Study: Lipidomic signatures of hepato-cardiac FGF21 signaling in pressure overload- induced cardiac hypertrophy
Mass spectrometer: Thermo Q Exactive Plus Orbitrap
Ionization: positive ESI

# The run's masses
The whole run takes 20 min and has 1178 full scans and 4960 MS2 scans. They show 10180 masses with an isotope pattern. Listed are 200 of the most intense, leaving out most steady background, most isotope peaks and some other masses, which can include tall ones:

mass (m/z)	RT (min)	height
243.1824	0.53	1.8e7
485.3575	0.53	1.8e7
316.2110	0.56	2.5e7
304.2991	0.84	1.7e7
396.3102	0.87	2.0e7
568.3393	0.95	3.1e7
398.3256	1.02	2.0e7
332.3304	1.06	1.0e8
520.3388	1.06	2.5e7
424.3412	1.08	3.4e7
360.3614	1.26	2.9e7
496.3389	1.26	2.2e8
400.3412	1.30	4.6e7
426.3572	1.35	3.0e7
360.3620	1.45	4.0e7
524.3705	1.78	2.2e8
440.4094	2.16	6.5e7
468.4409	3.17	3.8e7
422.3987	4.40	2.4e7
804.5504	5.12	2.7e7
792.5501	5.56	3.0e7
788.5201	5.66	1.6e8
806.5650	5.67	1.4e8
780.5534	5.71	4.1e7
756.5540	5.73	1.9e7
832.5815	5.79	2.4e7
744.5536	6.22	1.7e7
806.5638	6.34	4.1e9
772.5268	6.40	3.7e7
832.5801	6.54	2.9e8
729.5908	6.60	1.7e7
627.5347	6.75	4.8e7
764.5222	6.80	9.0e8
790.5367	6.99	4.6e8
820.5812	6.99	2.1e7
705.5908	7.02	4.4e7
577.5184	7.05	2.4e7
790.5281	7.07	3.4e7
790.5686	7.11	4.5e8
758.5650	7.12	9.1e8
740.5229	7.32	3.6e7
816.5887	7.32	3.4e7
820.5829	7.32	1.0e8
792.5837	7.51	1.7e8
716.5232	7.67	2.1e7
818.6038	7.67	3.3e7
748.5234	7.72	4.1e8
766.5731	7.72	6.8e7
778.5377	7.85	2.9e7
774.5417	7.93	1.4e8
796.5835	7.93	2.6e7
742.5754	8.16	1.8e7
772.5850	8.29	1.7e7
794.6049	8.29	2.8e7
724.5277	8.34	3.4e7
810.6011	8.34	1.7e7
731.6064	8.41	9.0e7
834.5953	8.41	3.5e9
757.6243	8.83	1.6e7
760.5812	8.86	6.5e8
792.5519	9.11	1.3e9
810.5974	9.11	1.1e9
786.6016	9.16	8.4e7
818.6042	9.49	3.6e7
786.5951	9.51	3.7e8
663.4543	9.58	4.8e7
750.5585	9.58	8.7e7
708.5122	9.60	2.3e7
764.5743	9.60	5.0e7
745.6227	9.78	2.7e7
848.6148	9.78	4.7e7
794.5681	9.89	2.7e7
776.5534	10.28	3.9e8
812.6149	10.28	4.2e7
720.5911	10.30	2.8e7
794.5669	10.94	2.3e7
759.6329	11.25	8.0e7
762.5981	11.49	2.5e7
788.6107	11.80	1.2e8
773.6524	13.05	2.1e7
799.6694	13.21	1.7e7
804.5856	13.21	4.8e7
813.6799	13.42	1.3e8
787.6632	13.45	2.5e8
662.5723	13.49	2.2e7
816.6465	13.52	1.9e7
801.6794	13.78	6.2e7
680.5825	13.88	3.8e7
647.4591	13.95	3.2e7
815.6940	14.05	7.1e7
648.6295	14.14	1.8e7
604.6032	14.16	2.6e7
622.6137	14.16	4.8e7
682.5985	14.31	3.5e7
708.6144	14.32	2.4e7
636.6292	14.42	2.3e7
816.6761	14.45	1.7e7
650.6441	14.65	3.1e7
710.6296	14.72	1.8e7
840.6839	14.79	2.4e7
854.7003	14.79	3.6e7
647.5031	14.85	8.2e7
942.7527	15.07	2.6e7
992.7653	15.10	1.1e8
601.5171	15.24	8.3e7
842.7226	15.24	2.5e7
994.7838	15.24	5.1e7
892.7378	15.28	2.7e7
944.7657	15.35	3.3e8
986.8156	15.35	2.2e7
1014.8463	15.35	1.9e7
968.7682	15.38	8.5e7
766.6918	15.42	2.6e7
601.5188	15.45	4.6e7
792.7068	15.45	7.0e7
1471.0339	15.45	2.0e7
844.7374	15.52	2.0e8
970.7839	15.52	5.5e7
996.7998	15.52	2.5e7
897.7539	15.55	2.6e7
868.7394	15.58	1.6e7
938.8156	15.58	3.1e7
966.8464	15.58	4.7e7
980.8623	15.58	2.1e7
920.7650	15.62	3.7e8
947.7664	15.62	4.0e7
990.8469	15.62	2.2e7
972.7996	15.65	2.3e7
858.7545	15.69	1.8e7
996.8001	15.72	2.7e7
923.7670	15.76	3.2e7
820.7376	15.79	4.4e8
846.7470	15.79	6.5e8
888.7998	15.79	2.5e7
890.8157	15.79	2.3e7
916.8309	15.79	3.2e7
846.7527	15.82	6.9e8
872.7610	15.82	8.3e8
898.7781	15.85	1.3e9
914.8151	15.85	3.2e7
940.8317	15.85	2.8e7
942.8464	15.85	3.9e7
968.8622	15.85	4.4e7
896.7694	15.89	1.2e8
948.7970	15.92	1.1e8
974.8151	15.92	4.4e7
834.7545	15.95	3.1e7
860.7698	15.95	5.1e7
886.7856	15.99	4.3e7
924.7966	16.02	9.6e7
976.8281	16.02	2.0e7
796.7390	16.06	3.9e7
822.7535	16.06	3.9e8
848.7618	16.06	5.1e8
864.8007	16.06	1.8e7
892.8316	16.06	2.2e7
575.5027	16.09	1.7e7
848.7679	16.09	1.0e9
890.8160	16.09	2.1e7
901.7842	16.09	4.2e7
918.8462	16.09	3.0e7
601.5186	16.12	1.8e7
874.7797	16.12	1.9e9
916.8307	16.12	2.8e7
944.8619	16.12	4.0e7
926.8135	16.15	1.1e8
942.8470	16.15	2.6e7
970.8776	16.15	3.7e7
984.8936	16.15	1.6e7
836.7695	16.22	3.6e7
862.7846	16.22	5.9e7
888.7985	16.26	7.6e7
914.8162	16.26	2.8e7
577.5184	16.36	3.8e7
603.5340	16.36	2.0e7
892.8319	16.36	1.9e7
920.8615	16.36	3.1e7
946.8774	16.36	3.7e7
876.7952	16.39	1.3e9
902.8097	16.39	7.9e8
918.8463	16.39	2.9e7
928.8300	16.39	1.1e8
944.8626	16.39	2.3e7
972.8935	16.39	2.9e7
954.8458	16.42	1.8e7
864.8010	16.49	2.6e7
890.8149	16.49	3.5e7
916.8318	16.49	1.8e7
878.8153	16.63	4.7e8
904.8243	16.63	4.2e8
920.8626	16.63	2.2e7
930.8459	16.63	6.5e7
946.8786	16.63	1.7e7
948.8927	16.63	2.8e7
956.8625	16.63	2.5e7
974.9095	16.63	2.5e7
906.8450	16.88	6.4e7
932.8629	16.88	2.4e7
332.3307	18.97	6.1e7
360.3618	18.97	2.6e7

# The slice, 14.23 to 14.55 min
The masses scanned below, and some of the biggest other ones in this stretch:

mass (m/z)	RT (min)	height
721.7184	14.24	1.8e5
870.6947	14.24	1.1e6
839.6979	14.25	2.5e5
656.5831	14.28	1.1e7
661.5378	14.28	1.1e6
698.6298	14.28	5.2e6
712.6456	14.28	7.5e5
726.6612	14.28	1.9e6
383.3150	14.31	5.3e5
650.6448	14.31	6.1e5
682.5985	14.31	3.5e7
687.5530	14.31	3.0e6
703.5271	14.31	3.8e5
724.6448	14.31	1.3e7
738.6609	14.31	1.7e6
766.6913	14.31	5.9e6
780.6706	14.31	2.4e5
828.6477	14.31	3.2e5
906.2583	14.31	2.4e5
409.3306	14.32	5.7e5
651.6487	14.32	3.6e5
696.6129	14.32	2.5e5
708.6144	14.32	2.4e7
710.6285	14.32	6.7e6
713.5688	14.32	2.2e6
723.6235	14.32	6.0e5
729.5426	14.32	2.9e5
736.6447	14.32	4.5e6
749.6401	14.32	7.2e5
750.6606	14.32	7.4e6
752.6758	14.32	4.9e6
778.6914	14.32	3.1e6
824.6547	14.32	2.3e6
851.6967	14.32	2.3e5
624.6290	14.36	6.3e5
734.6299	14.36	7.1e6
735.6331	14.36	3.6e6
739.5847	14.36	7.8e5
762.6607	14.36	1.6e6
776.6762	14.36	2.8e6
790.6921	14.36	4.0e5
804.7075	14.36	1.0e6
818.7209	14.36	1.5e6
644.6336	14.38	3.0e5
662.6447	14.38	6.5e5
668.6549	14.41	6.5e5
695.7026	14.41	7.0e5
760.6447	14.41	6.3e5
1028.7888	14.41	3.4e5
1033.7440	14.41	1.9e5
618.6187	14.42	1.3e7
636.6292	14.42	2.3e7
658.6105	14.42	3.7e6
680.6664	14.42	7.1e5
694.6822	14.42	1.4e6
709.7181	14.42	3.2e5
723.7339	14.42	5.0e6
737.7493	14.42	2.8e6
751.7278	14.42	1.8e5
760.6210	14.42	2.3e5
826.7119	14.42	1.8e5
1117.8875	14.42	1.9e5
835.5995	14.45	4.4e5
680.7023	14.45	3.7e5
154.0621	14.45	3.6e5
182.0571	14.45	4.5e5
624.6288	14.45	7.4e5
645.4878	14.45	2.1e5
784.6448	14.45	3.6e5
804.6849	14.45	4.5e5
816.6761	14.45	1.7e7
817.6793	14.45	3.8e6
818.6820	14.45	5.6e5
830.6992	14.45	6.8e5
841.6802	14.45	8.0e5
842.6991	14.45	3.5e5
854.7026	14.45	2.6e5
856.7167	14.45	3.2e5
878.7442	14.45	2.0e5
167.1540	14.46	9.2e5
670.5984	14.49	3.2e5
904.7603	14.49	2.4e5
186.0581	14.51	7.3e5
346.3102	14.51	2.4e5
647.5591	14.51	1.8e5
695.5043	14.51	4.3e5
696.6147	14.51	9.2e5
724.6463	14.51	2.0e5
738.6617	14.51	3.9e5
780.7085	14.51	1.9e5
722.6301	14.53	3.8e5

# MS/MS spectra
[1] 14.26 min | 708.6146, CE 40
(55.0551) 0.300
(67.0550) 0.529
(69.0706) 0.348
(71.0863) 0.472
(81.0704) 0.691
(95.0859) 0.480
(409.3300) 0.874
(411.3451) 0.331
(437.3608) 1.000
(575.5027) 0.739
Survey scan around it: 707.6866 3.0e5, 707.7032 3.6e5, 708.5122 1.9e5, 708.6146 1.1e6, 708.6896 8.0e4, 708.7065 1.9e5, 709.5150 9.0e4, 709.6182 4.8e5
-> [M+NH4]+ of TG 40:2, C43H78O6 (rule-based lipid annotation).
Peak formulas, by exact mass: 55.0551: C4H7+; 67.0550: C5H7+; 69.0706: C5H9+; 71.0863: C5H11+; 81.0704: C6H9+; 95.0859: C7H11+; 409.3300: C25H45O4+; 575.5027: C37H67O4+

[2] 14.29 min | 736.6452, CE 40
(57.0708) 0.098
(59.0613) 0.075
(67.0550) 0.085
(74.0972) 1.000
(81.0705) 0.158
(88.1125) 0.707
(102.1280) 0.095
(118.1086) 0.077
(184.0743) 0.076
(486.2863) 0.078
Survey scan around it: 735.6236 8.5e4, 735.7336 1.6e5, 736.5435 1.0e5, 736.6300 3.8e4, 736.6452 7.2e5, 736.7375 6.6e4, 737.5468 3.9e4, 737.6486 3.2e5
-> Ion formula probably C45H86NO6+. Estimated probability 0.71.
Peak formulas, by exact mass: 57.0708: C4H9+; 67.0550: C5H7+; 81.0705: C6H9+

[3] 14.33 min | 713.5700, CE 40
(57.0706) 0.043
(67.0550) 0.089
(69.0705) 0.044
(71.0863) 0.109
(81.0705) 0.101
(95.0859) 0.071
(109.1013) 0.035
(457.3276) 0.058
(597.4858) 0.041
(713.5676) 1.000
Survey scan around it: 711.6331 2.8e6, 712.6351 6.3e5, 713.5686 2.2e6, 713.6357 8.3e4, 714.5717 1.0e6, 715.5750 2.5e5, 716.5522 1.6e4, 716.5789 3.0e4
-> Comes out with scan 1, and together they fit one molecule, C43H78O6, as [M+NH4]+ there and [M+Na]+ here. From this scan alone: Fragments with one fitting formula: 109.1013 C8H13+, 95.0859 C7H11+, 81.0705 C6H9+, 71.0863 C5H11+, 69.0705 C5H9+, 67.0550 C5H7+, 57.0706 C4H9+. No formula scored well. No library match.

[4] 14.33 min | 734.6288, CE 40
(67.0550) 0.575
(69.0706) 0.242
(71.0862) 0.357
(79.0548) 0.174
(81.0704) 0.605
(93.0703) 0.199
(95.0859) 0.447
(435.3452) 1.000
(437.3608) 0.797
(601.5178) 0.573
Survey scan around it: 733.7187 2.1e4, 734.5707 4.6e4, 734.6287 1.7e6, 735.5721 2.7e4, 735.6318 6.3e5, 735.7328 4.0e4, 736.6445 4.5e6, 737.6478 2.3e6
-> Lipid: TG 42:3 (C45H80O6, [M+NH4]+).
Peak formulas, by exact mass: 67.0550: C5H7+; 69.0706: C5H9+; 71.0862: C5H11+; 79.0548: C6H7+; 81.0704: C6H9+; 93.0703: C7H9+; 95.0859: C7H11+; 601.5178: C39H69O4+

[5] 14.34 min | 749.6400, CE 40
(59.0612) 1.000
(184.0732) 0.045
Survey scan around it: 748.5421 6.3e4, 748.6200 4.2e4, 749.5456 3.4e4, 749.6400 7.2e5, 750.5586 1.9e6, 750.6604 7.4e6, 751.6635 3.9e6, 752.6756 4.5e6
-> Ion formula probably C45H85N2O6+. This ion alone may not settle the call. Estimated probability 0.88.
Peak formulas, by exact mass: 59.0612: C2H7N2+

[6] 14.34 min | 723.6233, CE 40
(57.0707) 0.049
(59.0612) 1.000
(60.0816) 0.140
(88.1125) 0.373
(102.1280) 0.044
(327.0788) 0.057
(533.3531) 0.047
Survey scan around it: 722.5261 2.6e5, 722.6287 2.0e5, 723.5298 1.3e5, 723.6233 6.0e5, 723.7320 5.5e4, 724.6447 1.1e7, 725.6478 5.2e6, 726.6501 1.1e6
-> Ion formula probably C43H83N2O6+. This ion alone may not settle the call. Estimated probability 0.69.
Peak formulas, by exact mass: 57.0707: C4H9+; 59.0612: C2H7N2+; 60.0816: C3H10N+; 88.1125: C5H14N+; 102.1280: C6H16N+

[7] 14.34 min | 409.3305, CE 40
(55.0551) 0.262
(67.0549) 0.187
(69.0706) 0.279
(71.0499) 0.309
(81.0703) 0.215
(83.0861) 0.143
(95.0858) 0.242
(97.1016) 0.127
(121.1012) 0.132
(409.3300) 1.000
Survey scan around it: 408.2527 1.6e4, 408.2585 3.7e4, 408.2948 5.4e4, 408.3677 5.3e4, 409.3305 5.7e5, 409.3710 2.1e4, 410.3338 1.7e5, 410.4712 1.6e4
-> Comes out with scan 1, which has this ion among its fragments, so it may be a piece formed before the scan. From this scan alone: The ion is C25H45O4+. Estimated probability 0.98.
Peak formulas, by exact mass: 55.0551: C4H7+; 67.0549: C5H7+; 69.0706: C5H9+; 71.0499: C4H7O+; 81.0703: C6H9+; 83.0861: C6H11+; 95.0858: C7H11+; 97.1016: C7H13+; 121.1012: C9H13+; 409.3300: C25H45O4+ precursor

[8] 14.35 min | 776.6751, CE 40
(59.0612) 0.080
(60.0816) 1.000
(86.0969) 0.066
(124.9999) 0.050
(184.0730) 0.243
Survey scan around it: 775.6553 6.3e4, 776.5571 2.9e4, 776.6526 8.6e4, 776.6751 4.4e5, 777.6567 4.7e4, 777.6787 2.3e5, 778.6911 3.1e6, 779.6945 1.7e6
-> Fragments with one fitting formula: 86.0969 C5H12N+, 60.0816 C3H10N+, 59.0612 C2H7N2+. No formula scored well. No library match.

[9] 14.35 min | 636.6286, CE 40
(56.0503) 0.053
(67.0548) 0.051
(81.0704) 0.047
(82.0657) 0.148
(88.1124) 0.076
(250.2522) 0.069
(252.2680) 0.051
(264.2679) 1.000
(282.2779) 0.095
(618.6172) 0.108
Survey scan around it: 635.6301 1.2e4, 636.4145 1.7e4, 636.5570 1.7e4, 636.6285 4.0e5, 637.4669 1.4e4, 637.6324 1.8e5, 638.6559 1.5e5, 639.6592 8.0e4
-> Cer 18:1;O2/23:0, C41H81NO3, [M+H]+; ceramide by its class-specific fragments. Double-bond positions are not determined.
Peak formulas, by exact mass: 56.0503: C3H6N+; 67.0548: C5H7+; 81.0704: C6H9+; 82.0657: C5H8N+; 88.1124: C5H14N+; 250.2522: C17H32N+; 252.2680: C17H34N+; 264.2679: C18H34N+; 618.6172: C41H80NO2+ (loss of H2O)

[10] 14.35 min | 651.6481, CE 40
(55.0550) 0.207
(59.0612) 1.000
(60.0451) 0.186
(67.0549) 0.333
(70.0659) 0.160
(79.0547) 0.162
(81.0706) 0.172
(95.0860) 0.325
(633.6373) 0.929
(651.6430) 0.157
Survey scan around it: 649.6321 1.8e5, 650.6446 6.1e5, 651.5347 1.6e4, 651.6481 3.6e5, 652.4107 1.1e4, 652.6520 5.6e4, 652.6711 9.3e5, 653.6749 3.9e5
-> The ion is C42H84NO3+. What was isolated is the M+1 isotope of that ion.

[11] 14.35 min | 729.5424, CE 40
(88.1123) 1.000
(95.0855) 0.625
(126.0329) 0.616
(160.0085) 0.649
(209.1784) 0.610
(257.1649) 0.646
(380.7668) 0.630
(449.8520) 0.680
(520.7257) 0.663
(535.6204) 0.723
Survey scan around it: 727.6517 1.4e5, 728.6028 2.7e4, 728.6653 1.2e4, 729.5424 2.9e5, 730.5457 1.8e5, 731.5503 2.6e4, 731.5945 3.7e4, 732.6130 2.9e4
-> Elutes with scan 1, and the two masses fit one molecule, C43H78O6, as [M+NH4]+ there and [M+K]+ here. So this ion is probably C43H78KO6+.

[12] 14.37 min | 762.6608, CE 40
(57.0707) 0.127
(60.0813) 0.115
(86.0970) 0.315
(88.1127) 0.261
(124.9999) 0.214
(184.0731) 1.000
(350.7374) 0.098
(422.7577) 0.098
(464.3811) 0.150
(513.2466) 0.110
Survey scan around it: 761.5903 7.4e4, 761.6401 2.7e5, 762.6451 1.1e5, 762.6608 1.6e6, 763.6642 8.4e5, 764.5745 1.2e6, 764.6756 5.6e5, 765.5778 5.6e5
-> Fragments with one fitting formula: 88.1127 C5H14N+, 86.0970 C5H12N+, 60.0813 C3H10N+, 57.0707 C4H9+. No formula scored well. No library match.

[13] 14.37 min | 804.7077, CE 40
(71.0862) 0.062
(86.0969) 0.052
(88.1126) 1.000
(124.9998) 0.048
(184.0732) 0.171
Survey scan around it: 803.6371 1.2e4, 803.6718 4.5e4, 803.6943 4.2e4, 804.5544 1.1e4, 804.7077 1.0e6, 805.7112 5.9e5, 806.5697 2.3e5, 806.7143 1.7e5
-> Ion formula probably C50H94NO6+. Estimated probability 0.81.
Peak formulas, by exact mass: 71.0862: C5H11+; 86.0969: C5H12N+; 88.1126: C5H14N+

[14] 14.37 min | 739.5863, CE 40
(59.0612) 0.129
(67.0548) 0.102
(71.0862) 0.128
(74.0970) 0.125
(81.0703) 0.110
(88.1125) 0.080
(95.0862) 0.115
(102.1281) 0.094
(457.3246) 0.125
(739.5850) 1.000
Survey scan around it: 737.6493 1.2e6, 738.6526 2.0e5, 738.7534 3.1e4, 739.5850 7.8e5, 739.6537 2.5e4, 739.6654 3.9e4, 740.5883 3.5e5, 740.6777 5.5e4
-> Comes out with scan 4, and together they fit one molecule, C45H80O6, as [M+NH4]+ there and [M+Na]+ here. So this ion is probably C45H80NaO6+.

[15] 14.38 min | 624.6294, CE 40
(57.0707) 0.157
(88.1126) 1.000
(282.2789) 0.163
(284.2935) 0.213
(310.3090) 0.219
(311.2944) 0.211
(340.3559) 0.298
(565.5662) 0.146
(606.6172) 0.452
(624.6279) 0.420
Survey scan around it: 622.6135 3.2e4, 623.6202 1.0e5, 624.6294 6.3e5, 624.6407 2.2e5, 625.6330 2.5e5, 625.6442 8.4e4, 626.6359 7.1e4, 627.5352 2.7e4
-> Probably Cer 40:0;O2, C40H81NO3, as [M+H]+. A better scan would help confirm this. Estimated probability 0.88.
Peak formulas, by exact mass: 57.0707: C4H9+; 88.1126: C5H14N+; 282.2789: C18H36NO+; 311.2944: C20H39O2+; 606.6172: C40H80NO2+ (loss of H2O); 624.6279: C40H82NO3+ precursor

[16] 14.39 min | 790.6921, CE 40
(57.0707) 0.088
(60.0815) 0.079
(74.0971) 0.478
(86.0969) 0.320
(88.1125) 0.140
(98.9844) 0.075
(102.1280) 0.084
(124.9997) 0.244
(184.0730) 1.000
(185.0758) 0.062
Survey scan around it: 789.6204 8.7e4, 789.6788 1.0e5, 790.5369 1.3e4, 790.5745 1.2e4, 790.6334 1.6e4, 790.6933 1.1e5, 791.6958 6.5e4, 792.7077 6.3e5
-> Fragments with one fitting formula: 102.1280 C6H16N+, 88.1125 C5H14N+, 86.0969 C5H12N+, 74.0971 C4H12N+, 60.0815 C3H10N+, 57.0707 C4H9+. No formula scored well. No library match.

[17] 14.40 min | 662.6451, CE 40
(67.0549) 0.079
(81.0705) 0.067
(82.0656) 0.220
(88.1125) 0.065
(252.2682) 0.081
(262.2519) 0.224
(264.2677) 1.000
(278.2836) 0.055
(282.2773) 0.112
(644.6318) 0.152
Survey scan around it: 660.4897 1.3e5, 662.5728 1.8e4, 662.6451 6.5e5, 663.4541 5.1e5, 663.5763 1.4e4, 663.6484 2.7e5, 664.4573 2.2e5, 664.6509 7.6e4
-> The ion is C43H84NO3+.

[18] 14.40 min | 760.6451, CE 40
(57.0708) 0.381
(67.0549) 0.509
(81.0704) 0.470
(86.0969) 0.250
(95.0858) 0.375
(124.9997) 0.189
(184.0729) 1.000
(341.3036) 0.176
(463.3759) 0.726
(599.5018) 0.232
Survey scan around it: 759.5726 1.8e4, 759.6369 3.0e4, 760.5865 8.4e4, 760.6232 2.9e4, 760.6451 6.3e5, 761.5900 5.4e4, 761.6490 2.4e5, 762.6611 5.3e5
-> Precursor ion composition C47H86NO6+; no structure assigned.
Peak formulas, by exact mass: 57.0708: C4H9+; 67.0549: C5H7+; 81.0704: C6H9+; 86.0969: C5H12N+; 95.0858: C7H11+; 599.5018: C39H67O4+

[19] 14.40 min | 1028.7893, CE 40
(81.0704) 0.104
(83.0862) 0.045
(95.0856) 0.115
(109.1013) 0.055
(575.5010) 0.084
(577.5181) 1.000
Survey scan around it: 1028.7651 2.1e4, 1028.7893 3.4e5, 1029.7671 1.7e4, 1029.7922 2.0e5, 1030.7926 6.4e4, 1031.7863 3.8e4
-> Fragments with one fitting formula: 109.1013 C8H13+, 95.0856 C7H11+, 81.0704 C6H9+. No formula scored well. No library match.

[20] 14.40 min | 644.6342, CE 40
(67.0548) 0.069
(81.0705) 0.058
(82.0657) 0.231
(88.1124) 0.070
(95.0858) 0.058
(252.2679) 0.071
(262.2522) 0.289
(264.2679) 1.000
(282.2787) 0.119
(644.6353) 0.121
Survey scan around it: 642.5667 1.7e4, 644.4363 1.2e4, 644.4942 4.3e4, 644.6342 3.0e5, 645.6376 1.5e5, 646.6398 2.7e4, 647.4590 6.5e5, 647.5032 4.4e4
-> Ion formula probably C43H82NO2+. Estimated probability 0.77.
Peak formulas, by exact mass: 67.0548: C5H7+; 81.0705: C6H9+; 82.0657: C5H8N+; 88.1124: C5H14N+; 95.0858: C7H11+; 252.2679: C17H34N+; 262.2522: C18H32N+; 264.2679: C18H34N+; 282.2787: C18H36NO+; 644.6353: C43H82NO2+ precursor

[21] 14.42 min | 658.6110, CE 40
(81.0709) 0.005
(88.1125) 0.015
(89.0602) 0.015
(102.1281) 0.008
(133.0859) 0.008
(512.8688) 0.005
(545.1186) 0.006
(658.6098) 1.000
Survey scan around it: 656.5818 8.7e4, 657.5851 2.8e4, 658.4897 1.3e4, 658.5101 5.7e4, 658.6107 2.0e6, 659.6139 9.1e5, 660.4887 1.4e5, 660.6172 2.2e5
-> Appears at about the same time as scan 9, and together they fit one molecule, C41H81NO3, as [M+H]+ there and [M+Na]+ here. A weak lead: Cer 41:1;O2, C41H81NO3, [M+Na]+. This ion alone may not settle the call. Estimated probability 0.58.
Peak formulas, by exact mass: 81.0709: C6H9+; 88.1125: C5H14N+; 102.1281: C6H16N+; 658.6098: C41H81NNaO3+ precursor

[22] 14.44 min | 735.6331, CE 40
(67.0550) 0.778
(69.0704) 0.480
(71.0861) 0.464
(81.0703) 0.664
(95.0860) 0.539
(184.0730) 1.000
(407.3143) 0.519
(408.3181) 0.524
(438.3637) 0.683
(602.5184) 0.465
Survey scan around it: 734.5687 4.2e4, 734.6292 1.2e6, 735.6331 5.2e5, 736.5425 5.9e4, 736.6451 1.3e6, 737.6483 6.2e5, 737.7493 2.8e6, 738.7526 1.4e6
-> Fragments with one fitting formula: 95.0860 C7H11+, 81.0703 C6H9+, 71.0861 C5H11+, 69.0704 C5H9+, 67.0550 C5H7+. No formula scored well. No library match.

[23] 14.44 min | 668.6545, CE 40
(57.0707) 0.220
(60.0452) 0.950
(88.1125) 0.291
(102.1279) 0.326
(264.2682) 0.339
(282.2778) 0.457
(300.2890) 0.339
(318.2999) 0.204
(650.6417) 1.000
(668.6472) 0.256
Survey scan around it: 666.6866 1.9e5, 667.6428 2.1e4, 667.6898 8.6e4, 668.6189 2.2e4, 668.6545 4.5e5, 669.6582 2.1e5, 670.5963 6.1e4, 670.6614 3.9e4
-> The ion is C42H86NO4+. Estimated probability 1.00. Class: Sphingolipids.
Peak formulas, by exact mass: 57.0707: C4H9+; 60.0452: C2H6NO+; 88.1125: C5H14N+; 102.1279: C6H16N+; 264.2682: C18H34N+; 300.2890: C18H38NO2+; 318.2999: C18H40NO3+

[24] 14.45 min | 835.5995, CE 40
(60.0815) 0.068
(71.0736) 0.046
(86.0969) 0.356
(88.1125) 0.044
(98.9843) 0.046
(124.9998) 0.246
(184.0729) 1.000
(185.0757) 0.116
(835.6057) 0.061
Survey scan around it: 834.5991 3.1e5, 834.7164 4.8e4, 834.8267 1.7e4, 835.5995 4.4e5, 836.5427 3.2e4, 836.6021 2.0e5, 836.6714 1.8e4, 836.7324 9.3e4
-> Probably PC 40:6, C48H84NO8P, as [M+H]+. What was isolated is the M+1 isotope of that ion. Estimated probability 0.88.

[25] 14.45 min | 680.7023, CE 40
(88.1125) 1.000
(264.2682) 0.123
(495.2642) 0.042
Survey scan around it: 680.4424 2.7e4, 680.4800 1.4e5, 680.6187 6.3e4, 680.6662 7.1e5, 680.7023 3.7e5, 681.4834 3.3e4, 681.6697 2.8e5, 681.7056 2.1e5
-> Fragments with one fitting formula: 88.1125 C5H14N+. Tentative formulas, best first: C48H90N+ 0.34; C43H90N3O2+ 0.13. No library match. The spectrum may be mixed.

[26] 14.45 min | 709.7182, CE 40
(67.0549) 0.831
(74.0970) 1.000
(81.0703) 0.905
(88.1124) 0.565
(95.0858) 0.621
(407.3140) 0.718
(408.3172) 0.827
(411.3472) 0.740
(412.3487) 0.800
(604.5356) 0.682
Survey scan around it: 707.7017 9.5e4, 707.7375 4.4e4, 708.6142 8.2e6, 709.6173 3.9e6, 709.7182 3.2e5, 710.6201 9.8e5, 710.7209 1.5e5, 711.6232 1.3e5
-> Fragments with one fitting formula: 95.0858 C7H11+, 88.1124 C5H14N+, 81.0703 C6H9+, 74.0970 C4H12N+, 67.0549 C5H7+. Tentative formulas, best first: C45H93N2O3+ 0.09. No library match. The spectrum may be mixed.

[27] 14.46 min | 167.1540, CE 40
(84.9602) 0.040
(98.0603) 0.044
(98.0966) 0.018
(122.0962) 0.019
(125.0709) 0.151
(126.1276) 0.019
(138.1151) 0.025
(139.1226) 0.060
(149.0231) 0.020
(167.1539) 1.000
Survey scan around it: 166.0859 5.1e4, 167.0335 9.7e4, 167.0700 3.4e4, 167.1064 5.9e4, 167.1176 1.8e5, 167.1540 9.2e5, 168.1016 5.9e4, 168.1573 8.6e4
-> Ion formula probably C10H19N2+.

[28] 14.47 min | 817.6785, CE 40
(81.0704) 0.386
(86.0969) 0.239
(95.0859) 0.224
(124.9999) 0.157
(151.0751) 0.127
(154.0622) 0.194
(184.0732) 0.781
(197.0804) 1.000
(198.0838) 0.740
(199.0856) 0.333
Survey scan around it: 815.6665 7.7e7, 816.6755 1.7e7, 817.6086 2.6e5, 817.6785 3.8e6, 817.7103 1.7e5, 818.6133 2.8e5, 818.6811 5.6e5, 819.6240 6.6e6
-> Fragments with one fitting formula: 95.0859 C7H11+, 86.0969 C5H12N+, 81.0704 C6H9+. No formula scored well. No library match.

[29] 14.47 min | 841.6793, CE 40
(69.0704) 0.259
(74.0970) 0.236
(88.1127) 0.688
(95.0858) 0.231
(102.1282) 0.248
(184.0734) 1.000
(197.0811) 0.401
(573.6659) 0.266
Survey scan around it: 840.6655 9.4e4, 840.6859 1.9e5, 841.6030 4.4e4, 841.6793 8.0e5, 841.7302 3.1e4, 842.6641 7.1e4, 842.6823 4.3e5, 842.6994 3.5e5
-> A weak lead: PC O-40:4, C48H90NO7P, [M+NH4]+. Estimated probability 0.59.
Peak formulas, by exact mass: 69.0704: C5H9+; 74.0970: C4H12N+; 88.1127: C5H14N+; 95.0858: C7H11+; 102.1282: C6H16N+; 184.0734: C5H15NO4P+; 197.0811: C10H13O4+

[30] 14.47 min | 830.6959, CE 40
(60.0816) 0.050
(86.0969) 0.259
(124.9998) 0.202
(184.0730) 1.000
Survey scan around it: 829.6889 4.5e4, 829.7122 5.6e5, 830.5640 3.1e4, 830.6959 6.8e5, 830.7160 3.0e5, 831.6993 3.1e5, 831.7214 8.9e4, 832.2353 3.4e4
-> [M+H]+ of PC O-40:1, C48H96NO7P (rule-based lipid annotation).
Peak formulas, by exact mass: 60.0816: C3H10N+; 86.0969: C5H12N+; 124.9998: C2H6O4P+; 184.0730: C5H15NO4P+

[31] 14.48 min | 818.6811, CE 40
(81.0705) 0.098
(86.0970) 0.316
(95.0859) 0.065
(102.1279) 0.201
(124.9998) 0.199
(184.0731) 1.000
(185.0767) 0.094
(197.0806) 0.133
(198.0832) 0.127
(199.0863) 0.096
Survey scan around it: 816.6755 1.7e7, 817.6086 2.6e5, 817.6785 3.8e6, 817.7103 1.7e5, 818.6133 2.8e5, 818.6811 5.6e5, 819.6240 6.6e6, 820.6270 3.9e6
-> Fragments with one fitting formula: 102.1279 C6H16N+, 95.0859 C7H11+, 86.0970 C5H12N+, 81.0705 C6H9+. No formula scored well. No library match.

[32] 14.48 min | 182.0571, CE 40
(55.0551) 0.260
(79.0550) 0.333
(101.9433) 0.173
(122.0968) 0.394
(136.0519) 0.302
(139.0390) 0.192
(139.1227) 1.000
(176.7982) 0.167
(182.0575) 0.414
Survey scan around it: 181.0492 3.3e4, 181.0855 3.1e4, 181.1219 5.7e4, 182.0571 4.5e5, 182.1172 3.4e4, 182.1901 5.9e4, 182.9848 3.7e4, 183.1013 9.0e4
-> Ion formula probably C7H8N3O3+. A better scan would help confirm this.

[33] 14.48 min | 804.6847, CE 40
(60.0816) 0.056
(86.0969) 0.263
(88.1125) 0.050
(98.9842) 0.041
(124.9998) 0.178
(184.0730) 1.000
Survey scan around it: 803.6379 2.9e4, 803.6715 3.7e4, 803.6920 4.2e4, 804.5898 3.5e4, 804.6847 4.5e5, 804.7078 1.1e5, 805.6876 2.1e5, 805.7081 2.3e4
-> [M+H]+ of PC O-38:0, C46H94NO7P (rule-based lipid annotation).
Peak formulas, by exact mass: 60.0816: C3H10N+; 86.0969: C5H12N+; 88.1125: C5H14N+; 98.9842: H4O4P+; 124.9998: C2H6O4P+; 184.0730: C5H15NO4P+

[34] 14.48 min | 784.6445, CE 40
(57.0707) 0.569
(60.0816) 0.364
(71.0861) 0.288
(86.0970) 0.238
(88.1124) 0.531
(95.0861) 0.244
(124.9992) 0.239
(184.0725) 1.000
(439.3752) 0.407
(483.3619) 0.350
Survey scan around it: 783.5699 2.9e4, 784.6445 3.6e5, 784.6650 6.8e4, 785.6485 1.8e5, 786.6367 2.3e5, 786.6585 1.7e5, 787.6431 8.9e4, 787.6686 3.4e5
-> Fragments with one fitting formula: 95.0861 C7H11+, 88.1124 C5H14N+, 86.0970 C5H12N+, 71.0861 C5H11+, 60.0816 C3H10N+, 57.0707 C4H9+. No formula scored well. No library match.

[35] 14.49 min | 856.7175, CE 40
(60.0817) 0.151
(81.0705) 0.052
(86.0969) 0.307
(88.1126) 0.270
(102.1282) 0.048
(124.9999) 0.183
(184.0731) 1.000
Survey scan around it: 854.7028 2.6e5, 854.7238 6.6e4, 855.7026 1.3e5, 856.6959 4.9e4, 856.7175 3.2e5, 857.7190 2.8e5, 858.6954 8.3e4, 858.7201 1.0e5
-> Level 3: PC O-42:2 | C50H98NO7P | [M+H]+. Only the total of carbons and double bonds is known.
Peak formulas, by exact mass: 60.0817: C3H10N+; 81.0705: C6H9+; 86.0969: C5H12N+; 88.1126: C5H14N+; 102.1282: C6H16N+; 124.9999: C2H6O4P+; 184.0731: C5H15NO4P+

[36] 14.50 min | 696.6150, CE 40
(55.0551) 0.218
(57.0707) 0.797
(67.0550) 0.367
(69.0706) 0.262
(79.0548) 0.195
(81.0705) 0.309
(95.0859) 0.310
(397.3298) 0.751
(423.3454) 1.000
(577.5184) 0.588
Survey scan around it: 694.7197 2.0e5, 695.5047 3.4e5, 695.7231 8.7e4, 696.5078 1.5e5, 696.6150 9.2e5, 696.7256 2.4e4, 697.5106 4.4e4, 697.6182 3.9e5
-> The ion is C42H82NO6+. Estimated probability 1.00. Class: Glycerolipids.
Peak formulas, by exact mass: 55.0551: C4H7+; 57.0707: C4H9+; 67.0550: C5H7+; 69.0706: C5H9+; 79.0548: C6H7+; 81.0705: C6H9+; 95.0859: C7H11+; 577.5184: C37H69O4+

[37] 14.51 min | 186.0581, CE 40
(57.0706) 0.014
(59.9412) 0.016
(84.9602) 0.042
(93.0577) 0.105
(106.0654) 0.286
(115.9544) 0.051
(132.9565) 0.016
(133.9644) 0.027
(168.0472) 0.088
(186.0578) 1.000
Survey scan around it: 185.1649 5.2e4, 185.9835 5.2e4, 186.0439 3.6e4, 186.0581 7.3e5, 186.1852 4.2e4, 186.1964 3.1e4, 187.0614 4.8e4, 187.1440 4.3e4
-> Ion formula probably C8H12NO2S+. The call may need more than this one scan. Estimated probability 0.65.
Peak formulas, by exact mass: 57.0706: C4H9+; 93.0577: C6H7N+•; 106.0654: C7H8N+ (loss of CH4O2S); 186.0578: C8H12NO2S+ precursor

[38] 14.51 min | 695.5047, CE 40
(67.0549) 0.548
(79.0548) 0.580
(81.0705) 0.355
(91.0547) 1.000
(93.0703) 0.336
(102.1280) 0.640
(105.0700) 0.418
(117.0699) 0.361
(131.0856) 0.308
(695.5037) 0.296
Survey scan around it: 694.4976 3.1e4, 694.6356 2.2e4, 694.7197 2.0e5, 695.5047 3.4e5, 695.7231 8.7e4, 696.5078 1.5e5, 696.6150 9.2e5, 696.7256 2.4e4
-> Fragments with one fitting formula: 131.0856 C10H11+, 117.0699 C9H9+, 105.0700 C8H9+, 102.1280 C6H16N+, 93.0703 C7H9+, 91.0547 C7H7+, 81.0705 C6H9+, 79.0548 C6H7+, 67.0549 C5H7+. Tentative formulas, best first: C35H71N2O11+ 0.15. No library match.

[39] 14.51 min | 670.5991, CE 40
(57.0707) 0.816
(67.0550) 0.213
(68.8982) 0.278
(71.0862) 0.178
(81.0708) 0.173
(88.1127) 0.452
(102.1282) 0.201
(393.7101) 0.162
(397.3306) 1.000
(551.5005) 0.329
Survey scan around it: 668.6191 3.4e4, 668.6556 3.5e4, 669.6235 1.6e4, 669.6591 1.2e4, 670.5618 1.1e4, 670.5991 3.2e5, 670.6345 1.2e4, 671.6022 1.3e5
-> Ion formula probably C40H80NO6+. Estimated probability 0.71.
Peak formulas, by exact mass: 57.0707: C4H9+; 67.0550: C5H7+; 71.0862: C5H11+; 81.0708: C6H9+; 397.3306: C24H45O4+

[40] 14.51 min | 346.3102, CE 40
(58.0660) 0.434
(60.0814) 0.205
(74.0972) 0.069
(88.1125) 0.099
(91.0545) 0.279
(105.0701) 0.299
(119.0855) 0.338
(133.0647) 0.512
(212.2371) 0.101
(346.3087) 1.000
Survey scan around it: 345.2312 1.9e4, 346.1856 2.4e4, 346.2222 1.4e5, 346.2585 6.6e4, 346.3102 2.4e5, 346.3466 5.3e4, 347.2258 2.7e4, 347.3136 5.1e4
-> Tentative formulas, best first: C23H40NO+ 0.95. If right, neutral C23H39NO, [M+H]+. Assuming C23H40NO+: fragments: 212.2371 C14H30N+, 133.0647 C9H9O+, 119.0855 C9H11+, 105.0701 C8H9+, 91.0545 C7H7+, 88.1125 C5H14N+, 74.0972 C4H12N+, 60.0814 C3H10N+, 58.0660 C3H8N+. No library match. The spectrum may be mixed.

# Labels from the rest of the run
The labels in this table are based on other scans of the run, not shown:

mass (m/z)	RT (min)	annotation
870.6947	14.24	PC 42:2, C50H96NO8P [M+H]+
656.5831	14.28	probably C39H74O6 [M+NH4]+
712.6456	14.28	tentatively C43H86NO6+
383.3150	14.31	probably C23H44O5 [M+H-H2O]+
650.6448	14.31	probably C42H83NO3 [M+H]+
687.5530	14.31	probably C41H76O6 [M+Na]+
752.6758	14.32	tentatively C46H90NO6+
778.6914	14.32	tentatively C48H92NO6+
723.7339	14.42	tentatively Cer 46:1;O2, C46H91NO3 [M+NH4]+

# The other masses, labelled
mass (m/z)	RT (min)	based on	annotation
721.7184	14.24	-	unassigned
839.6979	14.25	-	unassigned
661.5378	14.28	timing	probably [M+Na]+ of the molecule that gives 656.5831 (C39H74O6)
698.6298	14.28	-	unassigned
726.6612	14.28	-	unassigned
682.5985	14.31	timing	probably [M+NH4]+ of the molecule that gives 687.5530 (C41H76O6)
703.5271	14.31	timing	probably [M+K]+ of the molecule that gives 687.5530 (C41H76O6)
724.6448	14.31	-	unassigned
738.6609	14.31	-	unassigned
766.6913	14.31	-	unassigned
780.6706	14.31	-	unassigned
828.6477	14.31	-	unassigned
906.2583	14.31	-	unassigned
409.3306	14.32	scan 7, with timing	C25H45O4+, probably an in-source fragment of the molecule that gives 708.6144 (TG 40:2)
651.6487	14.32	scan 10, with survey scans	probably an isotope peak of 650.6448
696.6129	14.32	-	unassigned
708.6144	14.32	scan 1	TG 40:2, C43H78O6 [M+NH4]+
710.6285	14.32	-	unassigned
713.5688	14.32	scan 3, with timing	probably [M+Na]+ of the molecule that gives 708.6144 (TG 40:2)
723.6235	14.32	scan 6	tentatively C43H83N2O6+
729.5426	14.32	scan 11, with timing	probably [M+K]+ of the molecule that gives 708.6144 (TG 40:2)
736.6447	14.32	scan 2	tentatively C45H86NO6+
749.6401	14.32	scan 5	tentatively C45H85N2O6+
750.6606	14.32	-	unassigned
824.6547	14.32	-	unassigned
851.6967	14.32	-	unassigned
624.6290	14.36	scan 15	likely Cer 40:0;O2, C40H81NO3 [M+H]+
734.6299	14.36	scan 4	TG 42:3, C45H80O6 [M+NH4]+
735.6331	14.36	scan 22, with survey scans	probably an isotope peak of 734.6299
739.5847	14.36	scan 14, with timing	probably [M+Na]+ of the molecule that gives 734.6299 (TG 42:3)
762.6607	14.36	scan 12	unassigned
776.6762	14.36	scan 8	unassigned
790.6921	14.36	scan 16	unassigned
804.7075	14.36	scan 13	tentatively C50H94NO6+
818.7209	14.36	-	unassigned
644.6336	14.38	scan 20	tentatively C43H82NO2+
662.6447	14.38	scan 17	probably C43H84NO3+
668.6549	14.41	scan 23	C42H86NO4+
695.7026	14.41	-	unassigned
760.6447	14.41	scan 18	C47H86NO6+
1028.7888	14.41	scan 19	unassigned
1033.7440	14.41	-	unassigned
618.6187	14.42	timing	probably [M+H-H2O]+ of the molecule that gives 636.6292 (Cer 18:1;O2/23:0)
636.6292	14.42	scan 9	Cer 18:1;O2/23:0, C41H81NO3 [M+H]+
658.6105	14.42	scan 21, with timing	probably [M+Na]+ of the molecule that gives 636.6292 (Cer 18:1;O2/23:0)
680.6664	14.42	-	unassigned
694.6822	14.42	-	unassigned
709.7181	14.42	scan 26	unassigned
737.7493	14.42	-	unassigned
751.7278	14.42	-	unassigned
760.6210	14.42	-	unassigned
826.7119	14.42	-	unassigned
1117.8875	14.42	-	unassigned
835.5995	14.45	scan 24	perhaps an isotope peak of C48H85NO8P+
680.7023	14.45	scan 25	unassigned
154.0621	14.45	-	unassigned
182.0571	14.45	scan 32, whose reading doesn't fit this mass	unassigned
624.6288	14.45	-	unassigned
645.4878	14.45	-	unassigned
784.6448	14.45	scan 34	unassigned
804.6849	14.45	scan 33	PC O-38:0, C46H94NO7P [M+H]+
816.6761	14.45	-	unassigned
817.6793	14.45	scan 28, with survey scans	probably an isotope peak of 816.6761
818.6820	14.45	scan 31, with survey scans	probably an isotope peak of 816.6761
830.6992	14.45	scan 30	PC O-40:1, C48H96NO7P [M+H]+
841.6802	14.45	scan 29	tentatively PC O-40:4, C48H90NO7P [M+NH4]+
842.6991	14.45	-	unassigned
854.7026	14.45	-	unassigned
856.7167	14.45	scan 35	PC O-42:2, C50H98NO7P [M+H]+
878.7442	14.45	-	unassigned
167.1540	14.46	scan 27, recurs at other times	tentatively C10H19N2+ (perhaps background, or a peak's tail)
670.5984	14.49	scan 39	tentatively C40H80NO6+
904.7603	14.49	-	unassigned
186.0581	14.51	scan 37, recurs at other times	tentatively C8H12NO2S+ (perhaps background, or a peak's tail)
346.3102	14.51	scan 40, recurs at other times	unassigned (perhaps background, or a peak's tail)
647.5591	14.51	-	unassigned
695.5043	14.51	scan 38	unassigned
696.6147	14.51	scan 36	C42H82NO6+
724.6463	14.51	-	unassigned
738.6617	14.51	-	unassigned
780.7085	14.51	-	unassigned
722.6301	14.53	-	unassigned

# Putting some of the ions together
- At 14.28 min, 2 masses probably come from one molecule, C39H74O6: 656.5831 [M+NH4]+ and 661.5378 [M+Na]+.
- At 14.31 min, 3 masses probably come from one molecule, C41H76O6: 687.5530 [M+Na]+, 682.5985 [M+NH4]+ and 703.5271 [M+K]+.
- At 14.32 min, 4 masses probably come from one molecule, TG 40:2 (C43H78O6): 708.6144 [M+NH4]+, 713.5688 [M+Na]+, 729.5426 [M+K]+ and 409.3306 fragment.
- At 14.36 min, 2 masses probably come from one molecule, TG 42:3 (C45H80O6): 734.6299 [M+NH4]+ and 739.5847 [M+Na]+.
- At 14.42 min, 3 masses probably come from one molecule, Cer 18:1;O2/23:0 (C41H81NO3): 636.6292 [M+H]+, 658.6105 [M+Na]+ and 618.6187 [M+H-H2O]+.